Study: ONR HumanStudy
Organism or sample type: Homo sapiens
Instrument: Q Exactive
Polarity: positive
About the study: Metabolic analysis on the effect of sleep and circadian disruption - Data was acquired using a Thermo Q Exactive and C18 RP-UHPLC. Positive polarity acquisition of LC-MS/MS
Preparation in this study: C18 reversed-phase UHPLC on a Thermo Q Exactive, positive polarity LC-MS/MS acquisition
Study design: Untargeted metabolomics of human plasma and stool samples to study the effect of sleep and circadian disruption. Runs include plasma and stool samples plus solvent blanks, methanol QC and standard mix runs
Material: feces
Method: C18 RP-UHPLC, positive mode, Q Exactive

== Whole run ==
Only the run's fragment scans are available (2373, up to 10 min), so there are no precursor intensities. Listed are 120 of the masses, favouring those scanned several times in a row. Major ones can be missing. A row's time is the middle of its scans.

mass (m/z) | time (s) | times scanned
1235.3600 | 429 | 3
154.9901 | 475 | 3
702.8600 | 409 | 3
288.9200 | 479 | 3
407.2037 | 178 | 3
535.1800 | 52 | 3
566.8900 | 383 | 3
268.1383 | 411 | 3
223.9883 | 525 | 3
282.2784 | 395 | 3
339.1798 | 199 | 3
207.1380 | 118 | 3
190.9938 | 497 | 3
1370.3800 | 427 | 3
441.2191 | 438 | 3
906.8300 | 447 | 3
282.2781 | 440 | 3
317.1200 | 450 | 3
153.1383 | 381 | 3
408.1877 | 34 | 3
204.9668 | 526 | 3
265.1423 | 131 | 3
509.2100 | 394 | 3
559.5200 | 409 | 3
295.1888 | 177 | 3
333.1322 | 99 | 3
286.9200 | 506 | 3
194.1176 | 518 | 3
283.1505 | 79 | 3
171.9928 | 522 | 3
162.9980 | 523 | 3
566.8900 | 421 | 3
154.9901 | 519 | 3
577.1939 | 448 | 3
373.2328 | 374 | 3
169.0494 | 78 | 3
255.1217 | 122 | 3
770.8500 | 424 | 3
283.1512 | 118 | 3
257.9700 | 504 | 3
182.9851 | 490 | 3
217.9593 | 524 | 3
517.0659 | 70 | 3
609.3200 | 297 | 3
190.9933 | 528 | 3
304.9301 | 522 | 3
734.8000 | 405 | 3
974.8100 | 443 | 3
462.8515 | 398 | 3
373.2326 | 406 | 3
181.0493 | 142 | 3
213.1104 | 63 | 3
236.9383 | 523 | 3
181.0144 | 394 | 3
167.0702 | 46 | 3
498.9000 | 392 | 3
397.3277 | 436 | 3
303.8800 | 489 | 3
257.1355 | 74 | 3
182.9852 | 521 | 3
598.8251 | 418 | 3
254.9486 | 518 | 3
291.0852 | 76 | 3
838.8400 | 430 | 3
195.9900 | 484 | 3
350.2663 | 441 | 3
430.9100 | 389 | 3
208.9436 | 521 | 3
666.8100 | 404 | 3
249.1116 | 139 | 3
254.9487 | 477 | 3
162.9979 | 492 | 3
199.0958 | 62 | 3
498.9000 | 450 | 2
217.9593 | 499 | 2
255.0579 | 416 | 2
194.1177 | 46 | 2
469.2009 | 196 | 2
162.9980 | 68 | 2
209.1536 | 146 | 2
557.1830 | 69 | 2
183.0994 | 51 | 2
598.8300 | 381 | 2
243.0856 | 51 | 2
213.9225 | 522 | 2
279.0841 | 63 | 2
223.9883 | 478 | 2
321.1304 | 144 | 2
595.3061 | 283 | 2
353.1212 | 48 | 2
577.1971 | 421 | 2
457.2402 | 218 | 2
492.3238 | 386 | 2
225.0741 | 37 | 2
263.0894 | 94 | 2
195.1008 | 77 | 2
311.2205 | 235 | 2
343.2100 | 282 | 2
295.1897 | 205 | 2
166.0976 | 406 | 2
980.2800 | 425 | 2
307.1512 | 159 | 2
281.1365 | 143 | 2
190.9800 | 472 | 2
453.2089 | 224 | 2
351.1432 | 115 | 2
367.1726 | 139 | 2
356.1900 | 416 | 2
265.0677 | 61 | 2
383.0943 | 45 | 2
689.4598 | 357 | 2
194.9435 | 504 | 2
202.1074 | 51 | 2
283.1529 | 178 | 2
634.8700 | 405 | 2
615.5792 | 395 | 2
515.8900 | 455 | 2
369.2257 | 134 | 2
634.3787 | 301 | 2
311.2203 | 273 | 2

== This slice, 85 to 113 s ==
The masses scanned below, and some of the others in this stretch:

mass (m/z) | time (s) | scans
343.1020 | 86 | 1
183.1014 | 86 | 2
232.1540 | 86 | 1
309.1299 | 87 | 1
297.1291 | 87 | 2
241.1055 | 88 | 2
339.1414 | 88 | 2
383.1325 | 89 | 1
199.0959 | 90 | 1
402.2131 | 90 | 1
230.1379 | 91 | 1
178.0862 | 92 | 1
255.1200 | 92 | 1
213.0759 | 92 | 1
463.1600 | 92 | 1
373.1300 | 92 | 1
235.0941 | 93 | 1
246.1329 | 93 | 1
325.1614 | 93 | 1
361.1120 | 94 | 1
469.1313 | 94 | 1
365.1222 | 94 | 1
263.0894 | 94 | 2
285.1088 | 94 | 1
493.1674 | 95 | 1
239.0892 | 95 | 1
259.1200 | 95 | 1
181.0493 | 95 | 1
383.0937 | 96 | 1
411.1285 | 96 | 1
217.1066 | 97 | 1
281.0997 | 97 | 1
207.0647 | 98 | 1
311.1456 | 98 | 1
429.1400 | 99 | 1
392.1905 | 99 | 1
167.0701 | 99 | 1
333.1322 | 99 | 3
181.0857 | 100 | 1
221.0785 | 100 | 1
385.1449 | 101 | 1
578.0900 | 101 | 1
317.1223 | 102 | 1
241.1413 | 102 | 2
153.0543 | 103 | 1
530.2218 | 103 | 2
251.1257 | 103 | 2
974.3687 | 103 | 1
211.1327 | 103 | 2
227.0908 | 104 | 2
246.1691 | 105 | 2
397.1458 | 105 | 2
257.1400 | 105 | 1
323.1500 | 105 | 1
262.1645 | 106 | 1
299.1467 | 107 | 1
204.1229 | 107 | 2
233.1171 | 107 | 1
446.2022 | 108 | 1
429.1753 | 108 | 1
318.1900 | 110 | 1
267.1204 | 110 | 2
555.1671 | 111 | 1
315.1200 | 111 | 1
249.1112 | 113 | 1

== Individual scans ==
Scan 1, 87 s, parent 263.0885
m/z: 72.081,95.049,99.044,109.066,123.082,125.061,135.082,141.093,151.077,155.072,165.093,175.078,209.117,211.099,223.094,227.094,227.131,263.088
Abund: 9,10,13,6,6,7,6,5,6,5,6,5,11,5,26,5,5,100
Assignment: Tentatively CMPF, CCCc1oc(CCC(=O)O)c(C(=O)O)c1C (C12H16O5, [M+Na]+).

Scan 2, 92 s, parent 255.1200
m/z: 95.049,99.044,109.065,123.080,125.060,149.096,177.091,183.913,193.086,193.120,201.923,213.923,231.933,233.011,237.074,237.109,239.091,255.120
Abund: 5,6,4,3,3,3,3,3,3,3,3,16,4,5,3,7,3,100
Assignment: Ion formula probably C11H20NaO5+. Confidence 0.77.
Peak formulas, by exact mass:
- 255.120: C11H20NaO5+ precursor
- 239.091: C10H16NaO5+ (loss of CH4)
- 237.109: C11H18NaO4+ (loss of H2O)
- 193.120: C10H18NaO2+ (loss of CH2O3)
- 177.091: C11H13O2+
- 149.096: C10H13O+
- 125.060: C7H9O2+
- 109.065: C7H9O+
- 99.044: C5H7O2+
- 95.049: C6H7O+

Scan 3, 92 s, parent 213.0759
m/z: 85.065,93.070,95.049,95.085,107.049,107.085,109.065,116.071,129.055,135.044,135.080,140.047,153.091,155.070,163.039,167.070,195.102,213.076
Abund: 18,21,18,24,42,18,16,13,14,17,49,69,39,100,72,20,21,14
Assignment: Tentatively Danielone, COc1cc(C(=O)CO)cc(OC)c1O (C10H12O5, [M+H]+). Confidence 0.64.
Peak formulas, by exact mass:
- 213.076: C10H13O5+ precursor
- 167.070: C9H11O3+ (loss of CH2O2)
- 163.039: C9H7O3+
- 155.070: C8H11O3+ (loss of C2H2O2)
- 135.044: C8H7O2+ (loss of C2H6O3)
- 129.055: C6H9O3+ (loss of C4H4O2)
- 109.065: C7H9O+
- 107.085: C8H11+
- 107.049: C7H7O+
- 95.085: C7H11+
- 95.049: C6H7O+
- 93.070: C7H9+
- 85.065: C5H9O+
Possible structures for C10H12O5 [M+H]+ (probability):
- Danielone, COc1cc(C(=O)CO)cc(OC)c1O: 0.64
- other: 0.36

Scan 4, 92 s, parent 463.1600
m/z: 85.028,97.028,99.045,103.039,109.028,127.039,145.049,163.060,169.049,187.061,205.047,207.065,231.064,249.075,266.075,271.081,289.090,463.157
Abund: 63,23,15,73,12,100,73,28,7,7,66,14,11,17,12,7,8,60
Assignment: C21H28NaO10+; most likely C21H28O10 as [M+Na]+. No structure assigned. A better scan would help confirm this. Confidence 0.83.
Peak formulas, by exact mass:
- 463.157: C21H28NaO10+ precursor
- 207.065: C11H11O4+
- 205.047: C9H10NaO4+
- 187.061: C8H11O5+
- 169.049: C8H9O4+
- 163.060: C6H11O5+
- 145.049: C6H9O4+
- 127.039: C6H7O3+
- 109.028: C6H5O2+
- 103.039: C4H7O3+
- 99.045: C5H7O2+
- 97.028: C5H5O2+
- 85.028: C4H5O2+
Possible structures for C21H28O10 [M+Na]+ (probability):
- COc1cc(C(O)C(CO)Oc2c(OC)cc(C(O)C(O)CO)cc2OC)ccc1O: 0.17
- other: 0.83

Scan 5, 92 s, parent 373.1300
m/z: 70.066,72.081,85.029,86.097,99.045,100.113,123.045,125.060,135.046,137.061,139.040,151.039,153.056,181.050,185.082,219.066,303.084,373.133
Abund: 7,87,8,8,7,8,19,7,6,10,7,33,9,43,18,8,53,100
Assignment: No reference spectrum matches. Formula: undetermined. Fragments with one fitting formula: 100.113 C6H14N+, 86.097 C5H12N+, 85.029 C4H5O2+, 72.081 C4H10N+, 70.066 C4H8N+.

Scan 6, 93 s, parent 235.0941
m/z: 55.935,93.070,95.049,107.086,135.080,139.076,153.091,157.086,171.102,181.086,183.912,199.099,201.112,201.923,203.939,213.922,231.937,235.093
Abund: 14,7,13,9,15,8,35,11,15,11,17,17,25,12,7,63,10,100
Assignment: C11H16NaO4+; most likely C11H16O4 as [M+Na]+. No structure assigned.

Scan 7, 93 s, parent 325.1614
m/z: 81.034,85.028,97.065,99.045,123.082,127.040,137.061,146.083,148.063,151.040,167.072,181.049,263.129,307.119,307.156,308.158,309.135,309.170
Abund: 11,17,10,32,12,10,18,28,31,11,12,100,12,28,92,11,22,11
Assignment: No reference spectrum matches. Tentative formulas, best first: C17H25O6+, score 0.09. Fragments with one fitting formula: 99.045 C5H7O2+, 85.028 C4H5O2+.

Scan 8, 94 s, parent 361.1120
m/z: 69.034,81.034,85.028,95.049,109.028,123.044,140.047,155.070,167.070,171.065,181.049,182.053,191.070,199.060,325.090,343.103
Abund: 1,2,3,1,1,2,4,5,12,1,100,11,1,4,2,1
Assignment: C15H21O10+; most likely C15H20O10 as [M+H]+. No structure assigned. Confidence 1.00.
Peak formulas, by exact mass:
- 199.060: C9H11O5+
- 181.049: C9H9O4+
- 167.070: C9H11O3+
- 155.070: C8H11O3+
Possible structures for C15H20O10 [M+H]+ (probability):
- COc1cc(C(=O)OCC2OC(O)C(O)C(O)C2O)cc(OC)c1O: 0.32
- COc1cc(C(=O)C2(O)OC(CO)C(O)C(O)C2O)cc(OC)c1O: 0.05
- COc1cc(C(=O)OCC(O)C(O)C(O)C(O)C=O)cc(OC)c1O (in silico): 0.03
- other: 0.60

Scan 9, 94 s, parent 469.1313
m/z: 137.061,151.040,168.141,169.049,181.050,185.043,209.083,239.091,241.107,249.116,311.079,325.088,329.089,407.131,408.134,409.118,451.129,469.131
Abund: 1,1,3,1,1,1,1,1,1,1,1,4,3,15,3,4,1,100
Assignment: Tentatively COc1cc(OC2OC(COC(=O)CC(C)(O)CC(=O)O)C(O)C(O)C2O)ccc1O or a related isomer (C19H26O12, [M+Na]+). Confidence 0.51.
Peak formulas, by exact mass:
- 469.131: C19H26NaO12+ precursor
- 407.131: C18H24NaO9+ (loss of CH2O3)
- 329.089: C14H17O9+
- 325.088: C13H18NaO8+
- 241.107: C12H17O5+
- 181.050: C9H9O4+
- 169.049: C8H9O4+
- 137.061: C8H9O2+

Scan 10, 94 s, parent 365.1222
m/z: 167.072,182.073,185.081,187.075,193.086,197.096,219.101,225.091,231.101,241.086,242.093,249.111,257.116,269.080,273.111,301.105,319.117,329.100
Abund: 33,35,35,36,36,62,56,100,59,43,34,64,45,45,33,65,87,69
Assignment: Ion formula probably C18H21O8+. Confidence 0.60.
Peak formulas, by exact mass:
- 329.100: C18H17O6+ (loss of 2 H2O)
- 319.117: C17H19O6+ (loss of CH2O2)
- 301.105: C17H17O5+ (loss of CH2O2 + H2O)
- 273.111: C16H17O4+ (loss of C2H4O4)
- 269.080: C16H13O4+
- 257.116: C16H17O3+
- 249.111: C14H17O4+
- 241.086: C15H13O3+
- 231.101: C14H15O3+
- 225.091: C15H13O2+
- 219.101: C13H15O3+
- 197.096: C14H13O+
- 193.086: C11H13O3+
- 187.075: C12H11O2+
- 185.081: C9H13O4+

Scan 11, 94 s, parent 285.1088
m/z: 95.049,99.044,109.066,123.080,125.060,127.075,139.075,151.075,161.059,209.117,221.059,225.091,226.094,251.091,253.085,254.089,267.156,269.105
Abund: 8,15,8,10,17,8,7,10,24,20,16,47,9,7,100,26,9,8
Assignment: Ion formula probably C15H18NaO4+. Confidence 0.57.
Peak formulas, by exact mass:
- 253.085: C14H14NaO3+ (loss of CH4O)
- 225.091: C15H13O2+
- 209.117: C12H17O3+ (loss of C3HNaO)
- 161.059: C10H9O2+
- 151.075: C9H11O2+
- 139.075: C8H11O2+
- 127.075: C7H11O2+
- 125.060: C7H9O2+
- 109.066: C7H9O+
- 99.044: C5H7O2+
- 95.049: C6H7O+

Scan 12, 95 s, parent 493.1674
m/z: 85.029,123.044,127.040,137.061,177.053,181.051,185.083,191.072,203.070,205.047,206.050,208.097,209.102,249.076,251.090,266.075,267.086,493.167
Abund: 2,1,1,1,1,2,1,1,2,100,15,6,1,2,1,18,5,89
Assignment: C22H30NaO11+; most likely C22H30O11 as [M+Na]+. No structure assigned. A better scan would help confirm this. Confidence 0.91.
Peak formulas, by exact mass:
- 493.167: C22H30NaO11+ precursor
- 205.047: C9H10NaO4+
Possible structures for C22H30O11 [M+Na]+ (probability):
- COc1cc(C(O)C(CO)Oc2c(OC)cc(C(O)C(O)CO)cc2OC)cc(OC)c1O (in silico): 0.16
- other: 0.84

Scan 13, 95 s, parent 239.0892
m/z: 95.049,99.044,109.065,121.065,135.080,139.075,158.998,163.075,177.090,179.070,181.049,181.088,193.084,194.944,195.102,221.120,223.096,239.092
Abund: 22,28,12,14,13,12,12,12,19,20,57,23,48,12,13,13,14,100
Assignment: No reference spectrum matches. Formula: undetermined. Neutral losses: CH2O2 to 193.084.

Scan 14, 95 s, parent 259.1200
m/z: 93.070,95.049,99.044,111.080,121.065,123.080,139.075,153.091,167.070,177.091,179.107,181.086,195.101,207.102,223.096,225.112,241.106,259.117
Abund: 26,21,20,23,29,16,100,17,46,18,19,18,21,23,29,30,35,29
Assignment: Ion formula probably C12H19O6+. Confidence 0.80.
Peak formulas, by exact mass:
- 259.117: C12H19O6+ precursor
- 241.106: C12H17O5+ (loss of H2O)
- 223.096: C12H15O4+ (loss of 2 H2O)
- 195.101: C11H15O3+ (loss of CH2O2 + H2O)
- 181.086: C10H13O3+ (loss of C2H6O3)
- 179.107: C11H15O2+ (loss of CH4O4)
- 177.091: C11H13O2+
- 167.070: C9H11O3+ (loss of C3H8O3)
- 139.075: C8H11O2+
- 121.065: C8H9O+
- 111.080: C7H11O+
- 99.044: C5H7O2+
- 95.049: C6H7O+
- 93.070: C7H9+

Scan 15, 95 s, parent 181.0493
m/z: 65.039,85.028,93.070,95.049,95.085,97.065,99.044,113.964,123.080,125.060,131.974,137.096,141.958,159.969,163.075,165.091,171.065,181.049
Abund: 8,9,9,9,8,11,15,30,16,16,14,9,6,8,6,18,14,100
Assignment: Composition C9H9O4+; not identified further.

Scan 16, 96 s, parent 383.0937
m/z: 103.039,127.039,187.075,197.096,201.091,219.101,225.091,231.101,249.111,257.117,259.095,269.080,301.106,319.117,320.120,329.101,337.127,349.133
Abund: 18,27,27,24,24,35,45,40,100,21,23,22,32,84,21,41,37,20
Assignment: Comes out with scan 8, and the two masses fit one molecule, C15H20O10, as [M+H]+ there and [M+Na]+ here. Going by this scan only: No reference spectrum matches. Tentative formulas, best first: C17H19O10+, score 0.11. Fragments with one fitting formula: 103.039 C4H7O3+.

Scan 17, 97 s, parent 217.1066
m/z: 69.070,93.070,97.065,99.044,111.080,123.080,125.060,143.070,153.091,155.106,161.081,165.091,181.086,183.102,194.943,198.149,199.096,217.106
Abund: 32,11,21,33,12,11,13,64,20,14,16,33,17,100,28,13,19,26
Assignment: C10H17O5+; most likely C10H16O5 as [M+H]+. No structure assigned. Confidence 0.81.
Peak formulas, by exact mass:
- 217.106: C10H17O5+ precursor
- 199.096: C10H15O4+ (loss of H2O)
- 181.086: C10H13O3+ (loss of 2 H2O)
- 161.081: C7H13O4+ (loss of C3H4O)
- 155.106: C9H15O2+ (loss of CH2O3)
- 143.070: C7H11O3+ (loss of C3H6O2)
- 125.060: C7H9O2+ (loss of C3H8O3)
- 111.080: C7H11O+
- 99.044: C5H7O2+
- 97.065: C6H9O+
- 93.070: C7H9+
- 69.070: C5H9+

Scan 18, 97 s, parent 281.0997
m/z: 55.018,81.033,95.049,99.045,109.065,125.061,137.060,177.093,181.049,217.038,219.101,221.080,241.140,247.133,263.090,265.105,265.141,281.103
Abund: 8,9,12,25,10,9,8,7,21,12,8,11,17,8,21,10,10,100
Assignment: C14H17O6+; most likely C14H16O6 as [M+H]+. No structure assigned. A better scan would help confirm this. Confidence 0.71.
Peak formulas, by exact mass:
- 281.103: C14H17O6+ precursor
- 263.090: C14H15O5+ (loss of H2O)
- 221.080: C12H13O4+ (loss of C2H4O2)
- 219.101: C13H15O3+ (loss of CH2O3)
- 181.049: C9H9O4+
- 137.060: C8H9O2+
- 109.065: C7H9O+
- 99.045: C5H7O2+
- 95.049: C6H7O+
- 81.033: C5H5O+
- 55.018: C3H3O+

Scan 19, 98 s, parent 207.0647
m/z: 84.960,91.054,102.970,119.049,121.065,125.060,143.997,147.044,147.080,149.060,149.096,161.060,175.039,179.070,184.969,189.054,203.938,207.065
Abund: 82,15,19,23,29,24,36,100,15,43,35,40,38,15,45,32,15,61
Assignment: Composition C11H11O4+; not identified further. Confidence 0.98.
Peak formulas, by exact mass:
- 207.065: C11H11O4+ precursor
- 189.054: C11H9O3+ (loss of H2O)
- 179.070: C10H11O3+ (loss of CO)
- 175.039: C10H7O3+ (loss of CH4O)
- 161.060: C10H9O2+ (loss of CH2O2)
- 149.060: C9H9O2+ (loss of C2H2O2)
- 147.044: C9H7O2+ (loss of C2H4O2)
- 125.060: C7H9O2+ (loss of C4H2O2)
- 121.065: C8H9O+ (loss of C3H2O3)
- 119.049: C8H7O+ (loss of C3H4O3)
- 91.054: C7H7+

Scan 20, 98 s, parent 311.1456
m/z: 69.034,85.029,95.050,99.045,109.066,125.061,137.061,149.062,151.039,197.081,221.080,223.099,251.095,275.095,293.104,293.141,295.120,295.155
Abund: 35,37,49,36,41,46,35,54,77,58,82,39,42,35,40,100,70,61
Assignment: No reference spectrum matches. Tentative formulas, best first: C16H23O6+, score 0.20. Fragments with one fitting formula: 125.061 C7H9O2+, 109.066 C7H9O+, 99.045 C5H7O2+, 95.050 C6H7O+, 85.029 C4H5O2+.

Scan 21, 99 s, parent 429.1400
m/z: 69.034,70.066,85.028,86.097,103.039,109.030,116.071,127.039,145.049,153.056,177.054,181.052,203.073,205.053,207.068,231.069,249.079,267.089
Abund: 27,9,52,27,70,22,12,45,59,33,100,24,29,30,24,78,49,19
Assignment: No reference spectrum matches. Tentative formulas, best first: C20H21N4O7+, score 0.13. Neutral losses: C6H10O5 to 267.089, C6H12O6 to 249.079. Fragments with one fitting formula: 116.071 C5H10NO2+, 103.039 C4H7O3+, 86.097 C5H12N+, 85.028 C4H5O2+, 70.066 C4H8N+.

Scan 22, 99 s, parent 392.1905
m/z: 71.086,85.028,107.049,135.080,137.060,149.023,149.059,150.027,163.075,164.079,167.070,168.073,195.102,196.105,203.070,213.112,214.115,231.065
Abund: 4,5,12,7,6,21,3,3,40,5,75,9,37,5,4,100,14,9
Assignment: Tentatively Dihydrosyringin, COc1cc(CCCO)cc(OC)c1OC1OC(CO)C(O)C(O)C1O or a related isomer (C17H26O9, [M+NH4]+). Confidence 0.62. Likely class: Organooxygen compounds.
Peak formulas, by exact mass:
- 213.112: C11H17O4+
- 195.102: C11H15O3+
- 167.070: C9H11O3+
- 163.075: C10H11O2+
- 149.023: C8H5O3+
- 137.060: C8H9O2+
- 107.049: C7H7O+
- 85.028: C4H5O2+

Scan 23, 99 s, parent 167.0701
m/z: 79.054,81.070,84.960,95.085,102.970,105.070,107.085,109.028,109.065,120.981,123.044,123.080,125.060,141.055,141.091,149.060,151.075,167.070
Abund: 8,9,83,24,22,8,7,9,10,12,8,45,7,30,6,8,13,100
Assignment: Composition C9H11O3+; not identified further. Possibly formed in the source. Confidence 0.98.
Peak formulas, by exact mass:
- 167.070: C9H11O3+ precursor
- 149.060: C9H9O2+ (loss of H2O)
- 141.055: C7H9O3+ (loss of C2H2)
- 125.060: C7H9O2+ (loss of C2H2O)
- 123.044: C7H7O2+ (loss of C2H4O)
- 109.065: C7H9O+ (loss of C2H2O2)
- 109.028: C6H5O2+ (loss of C3H6O)
- 105.070: C8H9+ (loss of CH2O3)
- 95.085: C7H11+ (loss of C2O3)
- 81.070: C6H9+ (loss of C3H2O3)
- 79.054: C6H7+ (loss of C3H4O3)

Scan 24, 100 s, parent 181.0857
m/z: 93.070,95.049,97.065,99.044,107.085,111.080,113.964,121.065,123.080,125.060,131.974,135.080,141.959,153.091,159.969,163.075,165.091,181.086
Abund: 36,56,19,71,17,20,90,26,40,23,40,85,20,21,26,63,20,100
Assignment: Appears at about the same time as scan 17, and the two masses fit one molecule, C10H16O5, as [M+H]+ there and [M+H-2H2O]+ here. So this ion is probably C10H13O3+.
Peak formulas, by exact mass:
- 181.086: C10H13O3+ precursor
- 163.075: C10H11O2+ (loss of H2O)
- 125.060: C7H9O2+ (loss of C3H4O)
- 121.065: C8H9O+ (loss of C2H4O2)
- 111.080: C7H11O+ (loss of C3H2O2)
- 107.085: C8H11+ (loss of C2H2O3)
- 99.044: C5H7O2+ (loss of C5H6O)
- 97.065: C6H9O+ (loss of C4H4O2)
- 95.049: C6H7O+ (loss of C4H6O2)
- 93.070: C7H9+ (loss of C3H4O3)

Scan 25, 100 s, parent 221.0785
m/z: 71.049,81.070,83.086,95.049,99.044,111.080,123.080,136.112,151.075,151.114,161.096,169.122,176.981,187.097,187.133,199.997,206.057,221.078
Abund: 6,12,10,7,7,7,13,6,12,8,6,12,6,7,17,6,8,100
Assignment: Composition C10H14NaO4+; not identified further. A better scan would help confirm this.

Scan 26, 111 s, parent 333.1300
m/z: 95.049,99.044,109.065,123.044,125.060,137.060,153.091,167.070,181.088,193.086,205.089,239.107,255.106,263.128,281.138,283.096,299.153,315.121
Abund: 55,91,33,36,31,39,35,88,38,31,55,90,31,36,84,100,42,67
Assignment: The ion at 167.070 would be the monomer if this is a proton-bound dimer. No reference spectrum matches. Formula: undetermined. Neutral losses: H2O to 315.121.

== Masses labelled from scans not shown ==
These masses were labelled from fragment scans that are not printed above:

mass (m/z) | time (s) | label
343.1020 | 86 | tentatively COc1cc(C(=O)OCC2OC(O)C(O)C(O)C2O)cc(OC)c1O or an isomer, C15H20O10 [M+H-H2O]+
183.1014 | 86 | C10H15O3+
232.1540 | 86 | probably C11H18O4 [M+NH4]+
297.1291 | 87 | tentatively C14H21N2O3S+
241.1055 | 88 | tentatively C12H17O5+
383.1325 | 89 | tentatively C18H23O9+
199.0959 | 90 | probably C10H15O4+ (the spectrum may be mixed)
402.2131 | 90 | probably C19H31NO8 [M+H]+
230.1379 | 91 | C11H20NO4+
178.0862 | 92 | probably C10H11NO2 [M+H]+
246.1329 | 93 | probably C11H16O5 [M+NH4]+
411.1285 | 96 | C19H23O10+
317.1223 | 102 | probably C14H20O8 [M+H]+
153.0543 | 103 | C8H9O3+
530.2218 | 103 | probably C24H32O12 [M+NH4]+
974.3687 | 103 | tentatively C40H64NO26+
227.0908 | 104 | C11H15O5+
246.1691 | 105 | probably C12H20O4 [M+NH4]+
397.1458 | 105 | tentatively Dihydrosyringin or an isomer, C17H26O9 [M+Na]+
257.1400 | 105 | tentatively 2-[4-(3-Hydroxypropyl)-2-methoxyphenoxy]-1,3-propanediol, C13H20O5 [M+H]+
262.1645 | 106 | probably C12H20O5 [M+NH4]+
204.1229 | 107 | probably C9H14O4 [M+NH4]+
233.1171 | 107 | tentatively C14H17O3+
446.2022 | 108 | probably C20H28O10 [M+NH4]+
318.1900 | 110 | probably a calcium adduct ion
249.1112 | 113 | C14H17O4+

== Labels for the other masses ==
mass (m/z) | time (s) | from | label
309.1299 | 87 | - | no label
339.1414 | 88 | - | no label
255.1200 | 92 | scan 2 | tentatively C11H20NaO5+
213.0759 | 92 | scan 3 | tentatively Danielone, C10H12O5 [M+H]+
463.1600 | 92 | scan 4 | probably C21H28O10 [M+Na]+
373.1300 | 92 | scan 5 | no label
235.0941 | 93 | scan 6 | probably C11H16O4 [M+Na]+
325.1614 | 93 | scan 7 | no label
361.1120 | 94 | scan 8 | probably C15H20O10 [M+H]+
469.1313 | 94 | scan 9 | tentatively COc1cc(OC2OC(COC(=O)CC(C)(O)CC(=O)O)C(O)C(O)C2O)ccc1O or an isomer, C19H26O12 [M+Na]+
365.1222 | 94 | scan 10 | tentatively C18H21O8+
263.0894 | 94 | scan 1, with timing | tentatively CMPF, C12H16O5 [M+Na]+, though it may just be [M+H-H2O]+ of the molecule that gives 281.0997 (C14H16O6)
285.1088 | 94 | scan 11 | tentatively C15H18NaO4+
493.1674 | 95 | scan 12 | probably C22H30O11 [M+Na]+
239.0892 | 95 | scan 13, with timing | probably [M+Na]+ of the molecule that gives 217.1066 (C10H16O5)
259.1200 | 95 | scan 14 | tentatively C12H19O6+
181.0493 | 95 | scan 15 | probably C9H9O4+
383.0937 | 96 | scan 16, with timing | probably [M+Na]+ of the molecule that gives 361.1120 (C15H20O10)
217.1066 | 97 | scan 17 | probably C10H16O5 [M+H]+
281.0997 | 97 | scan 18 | probably C14H16O6 [M+H]+
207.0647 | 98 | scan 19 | C11H11O4+
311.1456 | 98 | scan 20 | no label
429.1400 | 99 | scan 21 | no label
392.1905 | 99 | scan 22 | tentatively Dihydrosyringin or an isomer, C17H26O9 [M+NH4]+
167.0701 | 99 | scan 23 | C9H11O3+
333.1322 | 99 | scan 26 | no label
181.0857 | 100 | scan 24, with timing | probably [M+H-2H2O]+ of the molecule that gives 217.1066 (C10H16O5)
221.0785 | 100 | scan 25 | probably C10H14NaO4+
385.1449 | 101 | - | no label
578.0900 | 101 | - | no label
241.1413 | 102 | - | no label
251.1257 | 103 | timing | probably [M+Na]+ of the molecule that gives 246.1691 (C12H20O4)
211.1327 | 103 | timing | probably [M+H-H2O]+ of the molecule that gives 246.1691 (C12H20O4)
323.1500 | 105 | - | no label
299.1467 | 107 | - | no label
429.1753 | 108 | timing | probably [M+H]+ of the molecule that gives 446.2022 (C20H28O10)
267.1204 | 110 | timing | probably [M+Na]+ of the molecule that gives 262.1645 (C12H20O5)
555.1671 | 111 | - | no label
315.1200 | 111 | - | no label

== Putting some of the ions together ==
- At 94 s, 2 masses probably come from one molecule, C15H20O10: 361.1120 [M+H]+ and 383.0937 [M+Na]+.
- At 97 s, 3 masses probably come from one molecule, C10H16O5: 217.1066 [M+H]+, 239.0892 [M+Na]+ and 181.0857 [M+H-2H2O]+.
- At 105 s, 3 masses probably come from one molecule, C12H20O4: 246.1691 [M+NH4]+, 251.1257 [M+Na]+ and 211.1327 [M+H-H2O]+.
- At 106 s, 2 masses probably come from one molecule, C12H20O5: 262.1645 [M+NH4]+ and 267.1204 [M+Na]+.
- At 108 s, 2 masses probably come from one molecule, C20H28O10: 446.2022 [M+NH4]+ and 429.1753 [M+H]+.